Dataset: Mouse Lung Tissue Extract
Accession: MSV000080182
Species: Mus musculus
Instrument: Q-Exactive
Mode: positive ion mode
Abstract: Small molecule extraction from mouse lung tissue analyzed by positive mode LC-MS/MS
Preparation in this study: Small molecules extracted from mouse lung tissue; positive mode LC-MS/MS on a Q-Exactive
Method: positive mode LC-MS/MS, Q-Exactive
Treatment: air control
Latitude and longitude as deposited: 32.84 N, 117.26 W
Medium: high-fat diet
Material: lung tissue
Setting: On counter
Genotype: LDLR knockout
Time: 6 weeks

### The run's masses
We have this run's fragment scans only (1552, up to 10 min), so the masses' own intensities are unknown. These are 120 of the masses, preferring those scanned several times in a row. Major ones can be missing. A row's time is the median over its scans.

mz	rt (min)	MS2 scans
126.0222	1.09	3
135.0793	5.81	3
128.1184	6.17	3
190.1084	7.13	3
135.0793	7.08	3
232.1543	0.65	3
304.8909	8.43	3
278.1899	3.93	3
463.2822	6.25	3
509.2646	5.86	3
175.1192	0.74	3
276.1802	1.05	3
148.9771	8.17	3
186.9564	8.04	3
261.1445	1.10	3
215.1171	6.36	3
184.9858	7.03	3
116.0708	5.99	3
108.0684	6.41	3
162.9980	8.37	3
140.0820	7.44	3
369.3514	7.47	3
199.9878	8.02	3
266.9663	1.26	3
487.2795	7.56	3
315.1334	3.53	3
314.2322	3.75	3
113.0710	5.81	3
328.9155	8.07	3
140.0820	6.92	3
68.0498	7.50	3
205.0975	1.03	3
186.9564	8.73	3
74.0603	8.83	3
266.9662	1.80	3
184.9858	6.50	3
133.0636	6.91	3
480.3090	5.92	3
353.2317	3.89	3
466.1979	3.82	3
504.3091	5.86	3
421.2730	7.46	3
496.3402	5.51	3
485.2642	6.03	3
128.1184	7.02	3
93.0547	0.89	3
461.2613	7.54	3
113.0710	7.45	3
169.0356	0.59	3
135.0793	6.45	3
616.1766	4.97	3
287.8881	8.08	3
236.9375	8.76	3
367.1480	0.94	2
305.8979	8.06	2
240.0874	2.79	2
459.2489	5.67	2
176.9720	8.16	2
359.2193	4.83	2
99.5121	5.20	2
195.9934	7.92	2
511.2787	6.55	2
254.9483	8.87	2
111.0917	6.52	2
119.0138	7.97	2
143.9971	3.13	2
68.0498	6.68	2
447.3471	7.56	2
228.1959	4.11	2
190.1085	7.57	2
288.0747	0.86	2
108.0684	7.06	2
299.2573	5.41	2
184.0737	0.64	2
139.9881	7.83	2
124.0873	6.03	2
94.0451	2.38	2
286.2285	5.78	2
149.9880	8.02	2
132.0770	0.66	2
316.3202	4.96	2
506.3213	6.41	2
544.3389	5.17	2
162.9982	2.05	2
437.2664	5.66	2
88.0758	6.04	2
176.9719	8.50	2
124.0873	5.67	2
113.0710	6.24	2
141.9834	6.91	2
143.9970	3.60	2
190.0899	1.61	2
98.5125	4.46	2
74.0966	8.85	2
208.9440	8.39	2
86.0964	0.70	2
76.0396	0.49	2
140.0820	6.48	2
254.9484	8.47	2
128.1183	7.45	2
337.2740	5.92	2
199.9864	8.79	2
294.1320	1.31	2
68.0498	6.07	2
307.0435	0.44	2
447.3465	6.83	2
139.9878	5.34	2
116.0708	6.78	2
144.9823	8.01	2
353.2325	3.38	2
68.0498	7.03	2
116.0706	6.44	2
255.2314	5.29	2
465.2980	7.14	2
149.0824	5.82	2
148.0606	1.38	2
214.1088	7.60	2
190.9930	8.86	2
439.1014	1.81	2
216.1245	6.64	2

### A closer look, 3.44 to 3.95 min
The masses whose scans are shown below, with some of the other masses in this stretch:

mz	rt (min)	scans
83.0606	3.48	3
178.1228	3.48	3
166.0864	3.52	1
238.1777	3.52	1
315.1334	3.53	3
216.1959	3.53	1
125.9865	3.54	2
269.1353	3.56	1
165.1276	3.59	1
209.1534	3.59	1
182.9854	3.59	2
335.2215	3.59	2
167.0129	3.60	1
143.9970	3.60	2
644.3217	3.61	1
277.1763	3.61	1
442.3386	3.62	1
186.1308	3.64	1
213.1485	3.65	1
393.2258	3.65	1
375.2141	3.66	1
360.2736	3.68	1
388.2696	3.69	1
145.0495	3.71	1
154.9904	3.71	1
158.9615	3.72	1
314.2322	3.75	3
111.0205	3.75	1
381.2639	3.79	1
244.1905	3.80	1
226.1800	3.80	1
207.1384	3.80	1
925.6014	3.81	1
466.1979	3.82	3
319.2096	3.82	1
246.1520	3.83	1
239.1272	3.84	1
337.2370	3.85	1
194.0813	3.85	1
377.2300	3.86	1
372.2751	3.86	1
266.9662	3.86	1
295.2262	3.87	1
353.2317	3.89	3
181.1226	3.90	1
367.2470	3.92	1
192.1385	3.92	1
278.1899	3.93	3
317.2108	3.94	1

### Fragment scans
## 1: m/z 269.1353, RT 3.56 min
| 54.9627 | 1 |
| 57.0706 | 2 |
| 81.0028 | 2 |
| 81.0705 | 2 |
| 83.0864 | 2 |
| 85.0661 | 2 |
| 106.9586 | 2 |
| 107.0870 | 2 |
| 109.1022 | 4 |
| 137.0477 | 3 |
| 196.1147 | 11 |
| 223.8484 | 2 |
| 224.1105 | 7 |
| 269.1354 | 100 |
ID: Composition C12H22NaO5+; not identified further. This ion alone may not settle the call.

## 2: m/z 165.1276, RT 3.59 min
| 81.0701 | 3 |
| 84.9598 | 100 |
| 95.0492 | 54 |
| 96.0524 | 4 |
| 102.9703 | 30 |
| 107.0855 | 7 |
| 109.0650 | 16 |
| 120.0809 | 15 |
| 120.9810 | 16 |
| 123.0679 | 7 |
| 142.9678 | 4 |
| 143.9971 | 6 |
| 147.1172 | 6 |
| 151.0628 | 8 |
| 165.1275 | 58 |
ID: Neutral losses: C4H8 to 109.0650. Low-mass fragments fit 147.1172 C11H15+, 120.0809 C8H10N+, 107.0855 C8H11+. Possible markers: 120.0809 (phenylalanine immonium).

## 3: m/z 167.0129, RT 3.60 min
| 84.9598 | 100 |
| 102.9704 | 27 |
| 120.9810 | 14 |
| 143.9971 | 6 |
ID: Reads as inorganic or metal-containing ion. (p = 0.80)

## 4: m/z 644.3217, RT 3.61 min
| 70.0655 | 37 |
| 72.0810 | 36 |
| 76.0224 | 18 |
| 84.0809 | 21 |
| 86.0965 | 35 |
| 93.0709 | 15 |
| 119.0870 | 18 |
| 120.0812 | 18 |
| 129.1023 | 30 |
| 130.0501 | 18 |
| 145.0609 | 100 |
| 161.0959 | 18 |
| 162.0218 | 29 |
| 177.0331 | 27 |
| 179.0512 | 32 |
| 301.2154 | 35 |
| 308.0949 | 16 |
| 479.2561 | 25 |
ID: Ion C30H50N3O10S+, likely [M+H]+ of C30H49N3O10S; structure open. (p = 0.79). Class: Carboxylic acids and derivatives. A better scan would help confirm this.
Candidates for C30H49N3O10S [M+H]+, with the chance of each: CCCCCC=CCC(O)C(C=CC(O)CC=CCCCC(=O)O)SCC(NC(=O)CCC(N)C(=O)O)C(=O)NCC(=O)O 31% | hepoxilin A3-C (14R), CCCCCC(O)C(C=CC(O)CC=CCC=CCCCC(=O)O)SCC(NC(=O)CCC(N)C(=O)O)C(=O)NCC(=O)O 3% | S-(Prostaglanding A1)-glutathione, CCCCCC(O)C=CC1C(SCC(NC(=O)CCC(N)C(=O)O)C(=O)NCC(=O)O)CC(=O)C1CCCCCCC(=O)O 3% | 11,12-dihydro-(12R)-hydroxyleukotriene C4, CCCCCC=CCC(O)CC=CC=CC(SCC(NC(=O)CCC(N)C(=O)O)C(=O)NCC(=O)O)C(O)CCCC(=O)O 3% | not listed 60%
Annotated peaks: 70.0655: C4H8N+ | 72.0810: C4H10N+ | 76.0224: C2H6NS+ | 84.0809: C5H10N+ | 86.0965: C5H12N+ | 93.0709: C7H9+ | 120.0812: C8H10N+ | 129.1023: C6H13N2O+ | 130.0501: C5H8NO3+ | 145.0609: C5H9N2O3+ | 161.0959: C11H13O+ | 162.0218: C5H8NO3S+ | 179.0512: C8H9N3S+• | 301.2154: C20H29O2+ | 308.0949: C15H18NO4S+

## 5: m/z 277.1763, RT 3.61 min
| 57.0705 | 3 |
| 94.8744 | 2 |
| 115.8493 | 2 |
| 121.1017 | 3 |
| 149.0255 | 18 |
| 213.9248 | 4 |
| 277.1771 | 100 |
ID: Low-mass fragments fit 121.1017 C9H13+, 57.0705 C4H9+.

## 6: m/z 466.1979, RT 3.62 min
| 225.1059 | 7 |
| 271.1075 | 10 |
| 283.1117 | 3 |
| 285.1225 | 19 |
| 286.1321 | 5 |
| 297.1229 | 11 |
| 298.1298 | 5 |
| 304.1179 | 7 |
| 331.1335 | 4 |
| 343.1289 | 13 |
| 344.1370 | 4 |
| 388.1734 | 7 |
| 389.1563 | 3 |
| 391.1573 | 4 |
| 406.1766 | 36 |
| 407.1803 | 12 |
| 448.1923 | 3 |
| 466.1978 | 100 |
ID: Ion C25H28N3O6+, likely [M+H]+ of C25H27N3O6; structure open. (p = 0.73). Class: Tetrapyrroles and derivatives.
Annotated peaks: 271.1075: C15H15N2O3+ | 283.1117: C21H15O+ | 285.1225: C16H17N2O3+ | 297.1229: C17H17N2O3+ | 298.1298: C14H20NO6+ | 304.1179: C16H18NO5+ | 331.1335: C22H19O3+ | 343.1289: C18H19N2O5+ | 344.1370: C18H20N2O5+• | 388.1734: C21H26NO6+ (C4H2N2 lost) | 406.1766: C23H24N3O4+ (C2H4O2 lost) | 466.1978: C25H28N3O6+ (precursor)

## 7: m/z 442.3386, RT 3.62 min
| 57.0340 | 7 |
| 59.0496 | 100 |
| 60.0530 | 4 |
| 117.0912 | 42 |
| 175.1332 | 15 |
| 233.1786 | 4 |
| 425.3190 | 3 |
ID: Likely PPG (7), CC(O)COC(C)COC(C)COC(C)COC(C)COC(C)COC(C)CO (C21H44O8, [M+NH4]+). (p = 0.86). Class: Organooxygen compounds.
Candidates for C21H44O8 [M+NH4]+, with the chance of each: PPG (7), CC(O)COC(C)COC(C)COC(C)COC(C)COC(C)COC(C)CO 86% | CC(O)COCC(C)OCC(C)OCC(C)OCC(C)OCC(C)OCC(C)O 3% | not listed 11%
Annotated peaks: 57.0340: C3H5O+ | 59.0496: C3H7O+ | 117.0912: C6H13O2+ | 175.1332: C9H19O3+

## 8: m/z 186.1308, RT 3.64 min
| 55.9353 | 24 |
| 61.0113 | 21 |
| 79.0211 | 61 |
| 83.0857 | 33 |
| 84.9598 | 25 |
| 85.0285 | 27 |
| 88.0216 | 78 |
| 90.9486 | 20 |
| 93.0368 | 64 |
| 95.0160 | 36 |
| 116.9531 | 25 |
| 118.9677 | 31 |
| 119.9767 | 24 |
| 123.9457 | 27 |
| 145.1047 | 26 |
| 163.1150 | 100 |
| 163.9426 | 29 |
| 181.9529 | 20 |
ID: Ion formula probably C10H20NS+. Some main peaks are unassigned, so the spectrum may be mixed.

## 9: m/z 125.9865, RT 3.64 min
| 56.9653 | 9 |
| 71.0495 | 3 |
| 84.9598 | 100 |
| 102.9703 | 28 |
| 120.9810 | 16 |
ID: Probably not a sample metabolite as such: calcium adduct ion, CaC3H4NO2+. (p = 0.65)

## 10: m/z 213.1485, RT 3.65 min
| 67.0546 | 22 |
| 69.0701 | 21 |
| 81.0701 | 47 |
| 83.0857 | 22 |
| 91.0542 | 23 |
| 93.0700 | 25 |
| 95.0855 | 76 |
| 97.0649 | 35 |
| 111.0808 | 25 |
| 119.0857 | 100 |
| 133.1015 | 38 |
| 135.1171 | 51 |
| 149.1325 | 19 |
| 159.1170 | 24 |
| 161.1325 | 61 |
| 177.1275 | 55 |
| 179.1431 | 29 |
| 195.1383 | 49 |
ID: Ion C12H21O3+, likely [M+H]+ of C12H20O3; structure open. (p = 0.70).
Annotated peaks: 67.0546: C5H7+ | 69.0701: C5H9+ | 81.0701: C6H9+ | 83.0857: C6H11+ | 91.0542: C7H7+ | 93.0700: C7H9+ | 95.0855: C7H11+ | 97.0649: C6H9O+ | 111.0808: C7H11O+ | 119.0857: C9H11+ | 133.1015: C10H13+ | 135.1171: C10H15+ (C2H6O3 lost) | 149.1325: C11H17+ (CH2O2 + H2O lost) | 159.1170: C12H15+ (3 H2O lost) | 177.1275: C12H17O+ (2 H2O lost) | 195.1383: C12H19O2+ (H2O lost)

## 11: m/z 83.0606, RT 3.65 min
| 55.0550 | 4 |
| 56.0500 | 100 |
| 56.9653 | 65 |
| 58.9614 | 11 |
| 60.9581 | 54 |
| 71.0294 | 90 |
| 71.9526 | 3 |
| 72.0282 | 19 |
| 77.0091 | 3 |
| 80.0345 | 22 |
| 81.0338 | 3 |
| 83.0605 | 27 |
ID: Ion formula probably C4H7N2+. The call may need more than this one scan. Some main peaks are unassigned, so the spectrum may be mixed.

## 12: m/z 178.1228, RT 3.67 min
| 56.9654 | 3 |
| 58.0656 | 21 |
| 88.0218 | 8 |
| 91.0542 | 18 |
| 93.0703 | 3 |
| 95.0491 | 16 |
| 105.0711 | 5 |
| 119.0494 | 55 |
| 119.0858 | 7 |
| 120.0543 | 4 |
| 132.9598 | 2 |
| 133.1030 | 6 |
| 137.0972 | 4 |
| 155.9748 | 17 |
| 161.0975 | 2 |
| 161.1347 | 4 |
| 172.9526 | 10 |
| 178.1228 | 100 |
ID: Ion C11H16NO+, likely [M]+ of C11H16NO; structure open. (p = 0.82).
Candidates for C11H16NO [M]+, with the chance of each: (2-formylphenyl)methyl-trimethylazanium, C[N+](C)(C)Cc1ccccc1C=O 17% | trimethyl(phenacyl)azanium, C[N+](C)(C)CC(=O)c1ccccc1 14% | (3-formylphenyl)methyl-trimethylazanium, C[N+](C)(C)Cc1cccc(C=O)c1 12% | (4-formylphenyl)methyl-trimethylazanium, C[N+](C)(C)Cc1ccc(C=O)cc1 10% | not listed 47%
Annotated peaks: 58.0656: C3H8N+ | 91.0542: C7H7+ (C4H9NO lost) | 93.0703: C7H9+ (C4H7NO lost) | 95.0491: C6H7O+ (C5H9N lost) | 105.0711: C8H9+ (C3H7NO lost) | 119.0494: C8H7O+ (C3H9N lost) | 119.0858: C9H11+ (C2H5NO lost) | 137.0972: C9H13O+ (C2H3N lost) | 178.1228: C11H16NO+ (precursor)

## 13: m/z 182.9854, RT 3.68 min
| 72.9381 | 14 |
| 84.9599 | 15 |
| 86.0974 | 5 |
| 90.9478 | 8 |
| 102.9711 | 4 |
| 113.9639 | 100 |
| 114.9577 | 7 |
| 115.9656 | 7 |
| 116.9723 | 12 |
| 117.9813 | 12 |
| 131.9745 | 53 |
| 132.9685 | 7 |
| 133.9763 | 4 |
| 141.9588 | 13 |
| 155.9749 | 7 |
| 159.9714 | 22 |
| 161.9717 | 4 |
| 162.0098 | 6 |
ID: Reads as inorganic or metal-containing ion. (p = 0.80)

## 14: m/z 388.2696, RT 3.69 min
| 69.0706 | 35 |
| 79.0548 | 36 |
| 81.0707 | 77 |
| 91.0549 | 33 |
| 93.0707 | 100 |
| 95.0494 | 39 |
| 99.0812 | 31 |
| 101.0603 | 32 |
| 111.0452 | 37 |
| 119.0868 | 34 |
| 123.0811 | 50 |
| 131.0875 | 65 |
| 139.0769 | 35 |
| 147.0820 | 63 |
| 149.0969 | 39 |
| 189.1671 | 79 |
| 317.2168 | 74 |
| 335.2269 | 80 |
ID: Ion C20H38NO6+, likely [M+NH4]+ of C20H34O6; structure open. (p = 0.89).
Annotated peaks: 69.0706: C5H9+ | 79.0548: C6H7+ | 81.0707: C6H9+ | 91.0549: C7H7+ | 93.0707: C7H9+ | 95.0494: C6H7O+ | 99.0812: C6H11O+ | 101.0603: C5H9O2+ | 111.0452: C6H7O2+ | 119.0868: C9H11+ | 123.0811: C8H11O+ | 149.0969: C10H13O+

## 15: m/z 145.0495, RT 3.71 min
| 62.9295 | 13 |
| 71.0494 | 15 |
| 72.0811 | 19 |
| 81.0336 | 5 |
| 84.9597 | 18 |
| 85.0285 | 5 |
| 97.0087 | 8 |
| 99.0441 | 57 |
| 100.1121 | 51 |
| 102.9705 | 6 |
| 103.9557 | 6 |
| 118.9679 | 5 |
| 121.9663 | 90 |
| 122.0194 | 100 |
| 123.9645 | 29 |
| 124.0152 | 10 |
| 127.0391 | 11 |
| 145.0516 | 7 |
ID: Composition C6H9O4+; not identified further. Some main peaks are unassigned, so the spectrum may be mixed.

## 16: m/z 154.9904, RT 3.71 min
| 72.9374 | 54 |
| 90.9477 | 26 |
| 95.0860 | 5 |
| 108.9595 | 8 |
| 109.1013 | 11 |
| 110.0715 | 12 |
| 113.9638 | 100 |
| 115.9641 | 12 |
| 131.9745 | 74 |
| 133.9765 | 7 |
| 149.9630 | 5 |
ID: Reads as inorganic or metal-containing ion. (p = 0.80)

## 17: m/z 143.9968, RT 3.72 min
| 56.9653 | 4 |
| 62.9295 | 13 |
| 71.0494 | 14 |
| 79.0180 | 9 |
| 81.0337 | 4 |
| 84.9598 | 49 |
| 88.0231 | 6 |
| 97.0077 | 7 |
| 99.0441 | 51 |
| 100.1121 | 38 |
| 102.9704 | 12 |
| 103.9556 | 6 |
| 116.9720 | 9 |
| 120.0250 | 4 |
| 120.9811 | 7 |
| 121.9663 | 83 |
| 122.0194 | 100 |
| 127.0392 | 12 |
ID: Reads as inorganic or metal-containing ion. A better scan would help confirm this. (p = 0.78)

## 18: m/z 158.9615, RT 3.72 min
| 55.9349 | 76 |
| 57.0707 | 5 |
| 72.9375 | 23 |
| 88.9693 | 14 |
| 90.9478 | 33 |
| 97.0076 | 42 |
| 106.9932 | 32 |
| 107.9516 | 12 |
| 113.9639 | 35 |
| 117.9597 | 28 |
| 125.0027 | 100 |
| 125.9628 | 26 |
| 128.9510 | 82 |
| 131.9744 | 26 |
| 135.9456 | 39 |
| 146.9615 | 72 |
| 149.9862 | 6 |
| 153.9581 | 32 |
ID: Reads as salt cluster ion. (p = 0.80)

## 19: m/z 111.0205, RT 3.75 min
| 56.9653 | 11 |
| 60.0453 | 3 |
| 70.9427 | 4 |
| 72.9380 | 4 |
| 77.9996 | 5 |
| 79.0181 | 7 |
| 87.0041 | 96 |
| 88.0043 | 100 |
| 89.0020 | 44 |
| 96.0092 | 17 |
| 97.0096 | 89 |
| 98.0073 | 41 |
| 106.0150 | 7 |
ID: Low-mass fragments fit 96.0092 C4H2NO2+.

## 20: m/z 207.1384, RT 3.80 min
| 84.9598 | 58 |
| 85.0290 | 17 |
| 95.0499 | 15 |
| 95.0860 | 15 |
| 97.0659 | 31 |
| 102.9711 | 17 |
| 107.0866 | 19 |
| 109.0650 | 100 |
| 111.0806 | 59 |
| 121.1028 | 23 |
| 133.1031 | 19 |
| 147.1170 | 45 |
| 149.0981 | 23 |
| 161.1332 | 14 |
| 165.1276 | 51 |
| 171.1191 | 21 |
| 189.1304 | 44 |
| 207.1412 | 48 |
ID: Ion C13H19O2+, likely [M+H]+ of C13H18O2; structure open. (p = 0.89).
Annotated peaks: 85.0290: C4H5O2+ | 95.0499: C6H7O+ | 95.0860: C7H11+ | 97.0659: C6H9O+ | 107.0866: C8H11+ | 109.0650: C7H9O+ (C6H10O lost) | 111.0806: C7H11O+ (C6H8O lost) | 147.1170: C11H15+ (C2H4O2 lost) | 161.1332: C12H17+ (CH2O2 lost) | 165.1276: C11H17O+ (C2H2O lost)

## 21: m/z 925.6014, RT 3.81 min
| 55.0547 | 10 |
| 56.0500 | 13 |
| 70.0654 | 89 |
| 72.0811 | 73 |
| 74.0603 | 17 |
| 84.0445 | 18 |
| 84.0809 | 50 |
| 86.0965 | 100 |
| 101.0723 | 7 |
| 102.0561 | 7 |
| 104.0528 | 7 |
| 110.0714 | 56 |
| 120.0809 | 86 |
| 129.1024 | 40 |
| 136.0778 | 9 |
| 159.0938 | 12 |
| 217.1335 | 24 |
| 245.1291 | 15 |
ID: Low-mass fragments fit 120.0809 C8H10N+, 102.0561 C4H8NO2+, 86.0965 C5H12N+, 84.0809 C5H10N+, 84.0445 C4H6NO+, 74.0603 C3H8NO+, 72.0811 C4H10N+, 70.0654 C4H8N+, 56.0500 C3H6N+, 55.0547 C4H7+. Possible markers: 120.0809 (phenylalanine immonium), 86.0965 (leucine or isoleucine immonium), 84.0809 (lysine or pipecolate immonium).

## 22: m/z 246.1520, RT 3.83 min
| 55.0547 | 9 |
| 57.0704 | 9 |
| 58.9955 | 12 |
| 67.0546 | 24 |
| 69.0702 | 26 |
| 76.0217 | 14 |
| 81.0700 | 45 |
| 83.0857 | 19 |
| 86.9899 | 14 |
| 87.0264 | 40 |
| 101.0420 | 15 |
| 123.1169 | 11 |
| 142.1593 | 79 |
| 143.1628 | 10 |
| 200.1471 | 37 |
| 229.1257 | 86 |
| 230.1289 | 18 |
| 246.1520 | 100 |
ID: Likely 2-octyl-1,3-thiazolidine-4-carboxylic acid, CCCCCCCCC1NC(C(=O)O)CS1 (C12H23NO2S, [M+H]+). (p = 0.70). Class: Carboxylic acids and derivatives.
Candidates for C12H23NO2S [M+H]+, with the chance of each: 2-octyl-1,3-thiazolidine-4-carboxylic acid, CCCCCCCCC1NC(C(=O)O)CS1 70% | not listed 30%
Annotated peaks: 55.0547: C4H7+ | 57.0704: C4H9+ (*CCCC) | 58.9955: C2H3S+ | 67.0546: C5H7+ | 69.0702: C5H9+ | 76.0217: C2H6NS+ | 81.0700: C6H9+ | 83.0857: C6H11+ | 86.9899: C3H3OS+ | 87.0264: C4H7S+ | 101.0420: C5H9S+ | 123.1169: C9H15+ | 142.1593: C9H20N+ | 200.1471: C11H22NS+ (CH2O2 lost) | 229.1257: C12H21O2S+ (NH3 lost) | 246.1520: C12H24NO2S+ (precursor)

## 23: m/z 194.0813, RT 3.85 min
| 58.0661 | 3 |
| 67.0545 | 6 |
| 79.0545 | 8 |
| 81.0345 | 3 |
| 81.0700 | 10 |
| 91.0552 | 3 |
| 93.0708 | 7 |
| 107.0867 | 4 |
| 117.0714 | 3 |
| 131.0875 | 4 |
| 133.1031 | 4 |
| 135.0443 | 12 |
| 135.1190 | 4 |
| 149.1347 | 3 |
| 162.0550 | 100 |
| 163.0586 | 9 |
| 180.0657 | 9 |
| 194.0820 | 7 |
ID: Ion C10H12NO3+, likely [M+H]+ of C10H11NO3; structure open. (p = 0.81).
Annotated peaks: 67.0545: C5H7+ | 79.0545: C6H7+ | 81.0700: C6H9+ | 93.0708: C7H9+ | 135.0443: C8H7O2+ (C2H5NO lost) | 162.0550: C9H8NO2+ (CH4O lost) | 180.0657: C9H10NO3+ (CH2 lost) | 194.0820: C10H12NO3+ (precursor)

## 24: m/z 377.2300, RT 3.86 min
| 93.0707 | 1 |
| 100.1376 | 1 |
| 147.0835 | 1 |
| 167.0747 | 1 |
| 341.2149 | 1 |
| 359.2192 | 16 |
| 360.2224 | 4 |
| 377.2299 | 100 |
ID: Ion C20H34NaO5+, likely [M+Na]+ of C20H34O5; structure open. A better scan would help confirm this. (p = 0.72).
Candidates for C20H34O5 [M+Na]+, with the chance of each: dinoprost, CCCCCC(O)C=CC1C(O)CC(O)C1CC=CCCCC(=O)O 35% | alprostadil, CCCCCC(O)C=CC1C(O)CC(=O)C1CCCCCCC(=O)O 14% | 6-beta-Prostaglandin I1, CCCCCC(O)C=CC1C(O)CC2OC(CCCCC(=O)O)CC21 10% | PGD1, CCCCCC(O)C=CC1C(=O)CC(O)C1CCCCCCC(=O)O 6% | not listed 35%
Annotated peaks: 359.2192: C20H32NaO4+ (H2O lost) | 377.2299: C20H34NaO5+ (precursor)

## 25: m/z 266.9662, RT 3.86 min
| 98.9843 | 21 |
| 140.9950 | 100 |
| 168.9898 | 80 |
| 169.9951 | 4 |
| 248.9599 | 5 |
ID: Likely 2,3-Bisphosphoglyceric acid, O=C(O)C(COP(=O)(O)O)OP(=O)(O)O (C3H8O10P2, [M+H]+). (p = 0.77). Class: Organic phosphonic acids and derivatives.
Candidates for C3H8O10P2 [M+H]+, with the chance of each: 2,3-Bisphosphoglyceric acid, O=C(O)C(COP(=O)(O)O)OP(=O)(O)O 77% | 1,3-Bisphosphoglyceric acid, O=C(OP(=O)(O)O)C(O)COP(=O)(O)O 9% | (1,2-dihydroxy-3-oxo-3-phosphonooxypropyl)phosphonic acid, O=C(OP(=O)(O)O)C(O)C(O)P(=O)(O)O 3% | not listed 11%
Annotated peaks: 98.9843: H4O4P+ | 140.9950: C2H6O5P+ | 168.9898: C3H6O6P+ (H3PO4 lost)

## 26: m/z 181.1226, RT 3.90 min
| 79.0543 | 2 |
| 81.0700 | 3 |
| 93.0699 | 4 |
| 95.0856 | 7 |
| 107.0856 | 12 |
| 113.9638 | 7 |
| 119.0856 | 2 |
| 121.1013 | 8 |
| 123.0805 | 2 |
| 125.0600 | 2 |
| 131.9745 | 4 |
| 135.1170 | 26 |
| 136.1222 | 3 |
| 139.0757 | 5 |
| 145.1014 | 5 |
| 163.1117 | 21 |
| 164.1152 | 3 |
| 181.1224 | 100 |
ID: Likely Dihydroactinidiolide, CC1(C)CCCC2(C)OC(=O)C=C12 (C11H16O2, [M+H]+). (p = 0.82). Class: Benzofurans.
Candidates for C11H16O2 [M+H]+, with the chance of each: Dihydroactinidiolide, CC1(C)CCCC2(C)OC(=O)C=C12 82% | not listed 18%
Annotated peaks: 79.0543: C6H7+ | 81.0700: C6H9+ | 93.0699: C7H9+ (C4H8O2 lost) | 95.0856: C7H11+ (C4H6O2 lost) | 107.0856: C8H11+ (C3H6O2 lost) | 119.0856: C9H11+ (C2H6O2 lost) | 121.1013: C9H13+ (C2H4O2 lost) | 123.0805: C8H11O+ (C3H6O lost) | 125.0600: C7H9O2+ (C4H8 lost) | 135.1170: C10H15+ (CH2O2 lost) | 139.0757: C8H11O2+ (C3H6 lost) | 145.1014: C11H13+ (2 H2O lost) | 163.1117: C11H15O+ (H2O lost) | 181.1224: C11H17O2+ (precursor)

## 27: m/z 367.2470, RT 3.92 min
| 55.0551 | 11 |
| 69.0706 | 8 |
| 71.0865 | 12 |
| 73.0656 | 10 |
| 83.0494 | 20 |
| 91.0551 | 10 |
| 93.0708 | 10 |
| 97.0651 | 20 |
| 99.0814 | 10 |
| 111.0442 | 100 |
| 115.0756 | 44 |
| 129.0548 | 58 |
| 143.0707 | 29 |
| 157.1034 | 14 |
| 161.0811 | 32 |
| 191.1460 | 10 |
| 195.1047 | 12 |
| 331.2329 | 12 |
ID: Formula candidates: C21H35O5+, score 0.63. If C21H35O5+: assigned product ions: 161.0811 C7H13O4+, 143.0707 C7H11O3+, 129.0548 C6H9O3+, 115.0756 C6H11O2+, 111.0442 C6H7O2+, 99.0814 C6H11O+, 97.0651 C6H9O+, 93.0708 C7H9+, 91.0551 C7H7+, 83.0494 C5H7O+, 73.0656 C4H9O+, 71.0865 C5H11+, 69.0706 C5H9+, 55.0551 C4H7+. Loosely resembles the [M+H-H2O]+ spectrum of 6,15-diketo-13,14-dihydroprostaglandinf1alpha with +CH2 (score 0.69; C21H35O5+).

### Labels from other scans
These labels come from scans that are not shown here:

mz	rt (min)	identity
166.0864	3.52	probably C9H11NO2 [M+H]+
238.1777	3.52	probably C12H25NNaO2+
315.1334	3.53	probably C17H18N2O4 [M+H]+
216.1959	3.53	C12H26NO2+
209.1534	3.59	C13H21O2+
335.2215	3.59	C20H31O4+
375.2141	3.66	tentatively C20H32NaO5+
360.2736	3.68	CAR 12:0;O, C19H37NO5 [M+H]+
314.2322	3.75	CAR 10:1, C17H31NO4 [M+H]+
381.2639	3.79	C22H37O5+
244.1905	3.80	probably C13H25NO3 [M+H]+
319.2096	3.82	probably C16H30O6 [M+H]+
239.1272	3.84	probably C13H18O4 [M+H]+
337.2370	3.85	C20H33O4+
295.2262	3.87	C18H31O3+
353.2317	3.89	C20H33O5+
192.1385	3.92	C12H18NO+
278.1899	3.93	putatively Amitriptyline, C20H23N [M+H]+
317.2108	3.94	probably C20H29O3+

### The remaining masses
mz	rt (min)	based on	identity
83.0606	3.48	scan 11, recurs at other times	tentatively C4H7N2+ (the spectrum may be mixed) (perhaps background, or a peak's tail)
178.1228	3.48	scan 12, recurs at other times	probably C11H16NO [M]+ (perhaps background, or a peak's tail)
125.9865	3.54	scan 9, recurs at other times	probably a calcium adduct ion (perhaps background, or a peak's tail)
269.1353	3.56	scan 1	probably C12H22NaO5+
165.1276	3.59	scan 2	no label
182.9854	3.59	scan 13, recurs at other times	probably an inorganic or metal-containing ion (perhaps background, or a peak's tail)
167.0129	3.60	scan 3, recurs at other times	probably an inorganic or metal-containing ion (perhaps background, or a peak's tail)
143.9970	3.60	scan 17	probably an inorganic or metal-containing ion
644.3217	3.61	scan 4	probably C30H49N3O10S [M+H]+
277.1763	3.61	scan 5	no label
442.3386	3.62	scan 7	likely PPG (7), C21H44O8 [M+NH4]+, usually a lab contaminant
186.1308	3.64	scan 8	tentatively C10H20NS+ (the spectrum may be mixed)
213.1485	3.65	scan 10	probably C12H20O3 [M+H]+
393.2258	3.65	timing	probably [M+Na]+ of the molecule that gives 388.2696 (C20H34O6)
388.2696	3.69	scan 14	probably C20H34O6 [M+NH4]+
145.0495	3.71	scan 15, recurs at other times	probably C6H9O4+ (the spectrum may be mixed) (perhaps background, or a peak's tail)
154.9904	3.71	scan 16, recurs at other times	probably an inorganic or metal-containing ion (perhaps background, or a peak's tail)
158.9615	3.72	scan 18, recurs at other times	probably a salt cluster ion (perhaps background, or a peak's tail)
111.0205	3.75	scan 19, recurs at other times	no label (perhaps background, or a peak's tail)
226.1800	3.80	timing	probably [M+H-H2O]+ of the molecule that gives 244.1905 (C13H25NO3)
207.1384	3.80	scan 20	probably C13H18O2 [M+H]+
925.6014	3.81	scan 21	no label
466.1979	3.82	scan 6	probably C25H27N3O6 [M+H]+
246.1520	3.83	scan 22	likely 2-octyl-1,3-thiazolidine-4-carboxylic acid, C12H23NO2S [M+H]+
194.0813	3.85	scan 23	probably C10H11NO3 [M+H]+
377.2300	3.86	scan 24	probably C20H34O5 [M+Na]+
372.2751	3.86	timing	probably [M+NH4]+ of the molecule that gives 377.2300 (C20H34O5)
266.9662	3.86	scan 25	likely 2,3-Bisphosphoglyceric acid, C3H8O10P2 [M+H]+
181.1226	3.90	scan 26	likely Dihydroactinidiolide, C11H16O2 [M+H]+
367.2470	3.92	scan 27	no label

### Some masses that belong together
- At 3.69 min, 2 masses probably come from one molecule, C20H34O6: 388.2696 [M+NH4]+ and 393.2258 [M+Na]+.
- At 3.80 min, 2 masses probably come from one molecule, C13H25NO3: 244.1905 [M+H]+ and 226.1800 [M+H-H2O]+.
- At 3.86 min, 2 masses probably come from one molecule, C20H34O5: 377.2300 [M+Na]+ and 372.2751 [M+NH4]+.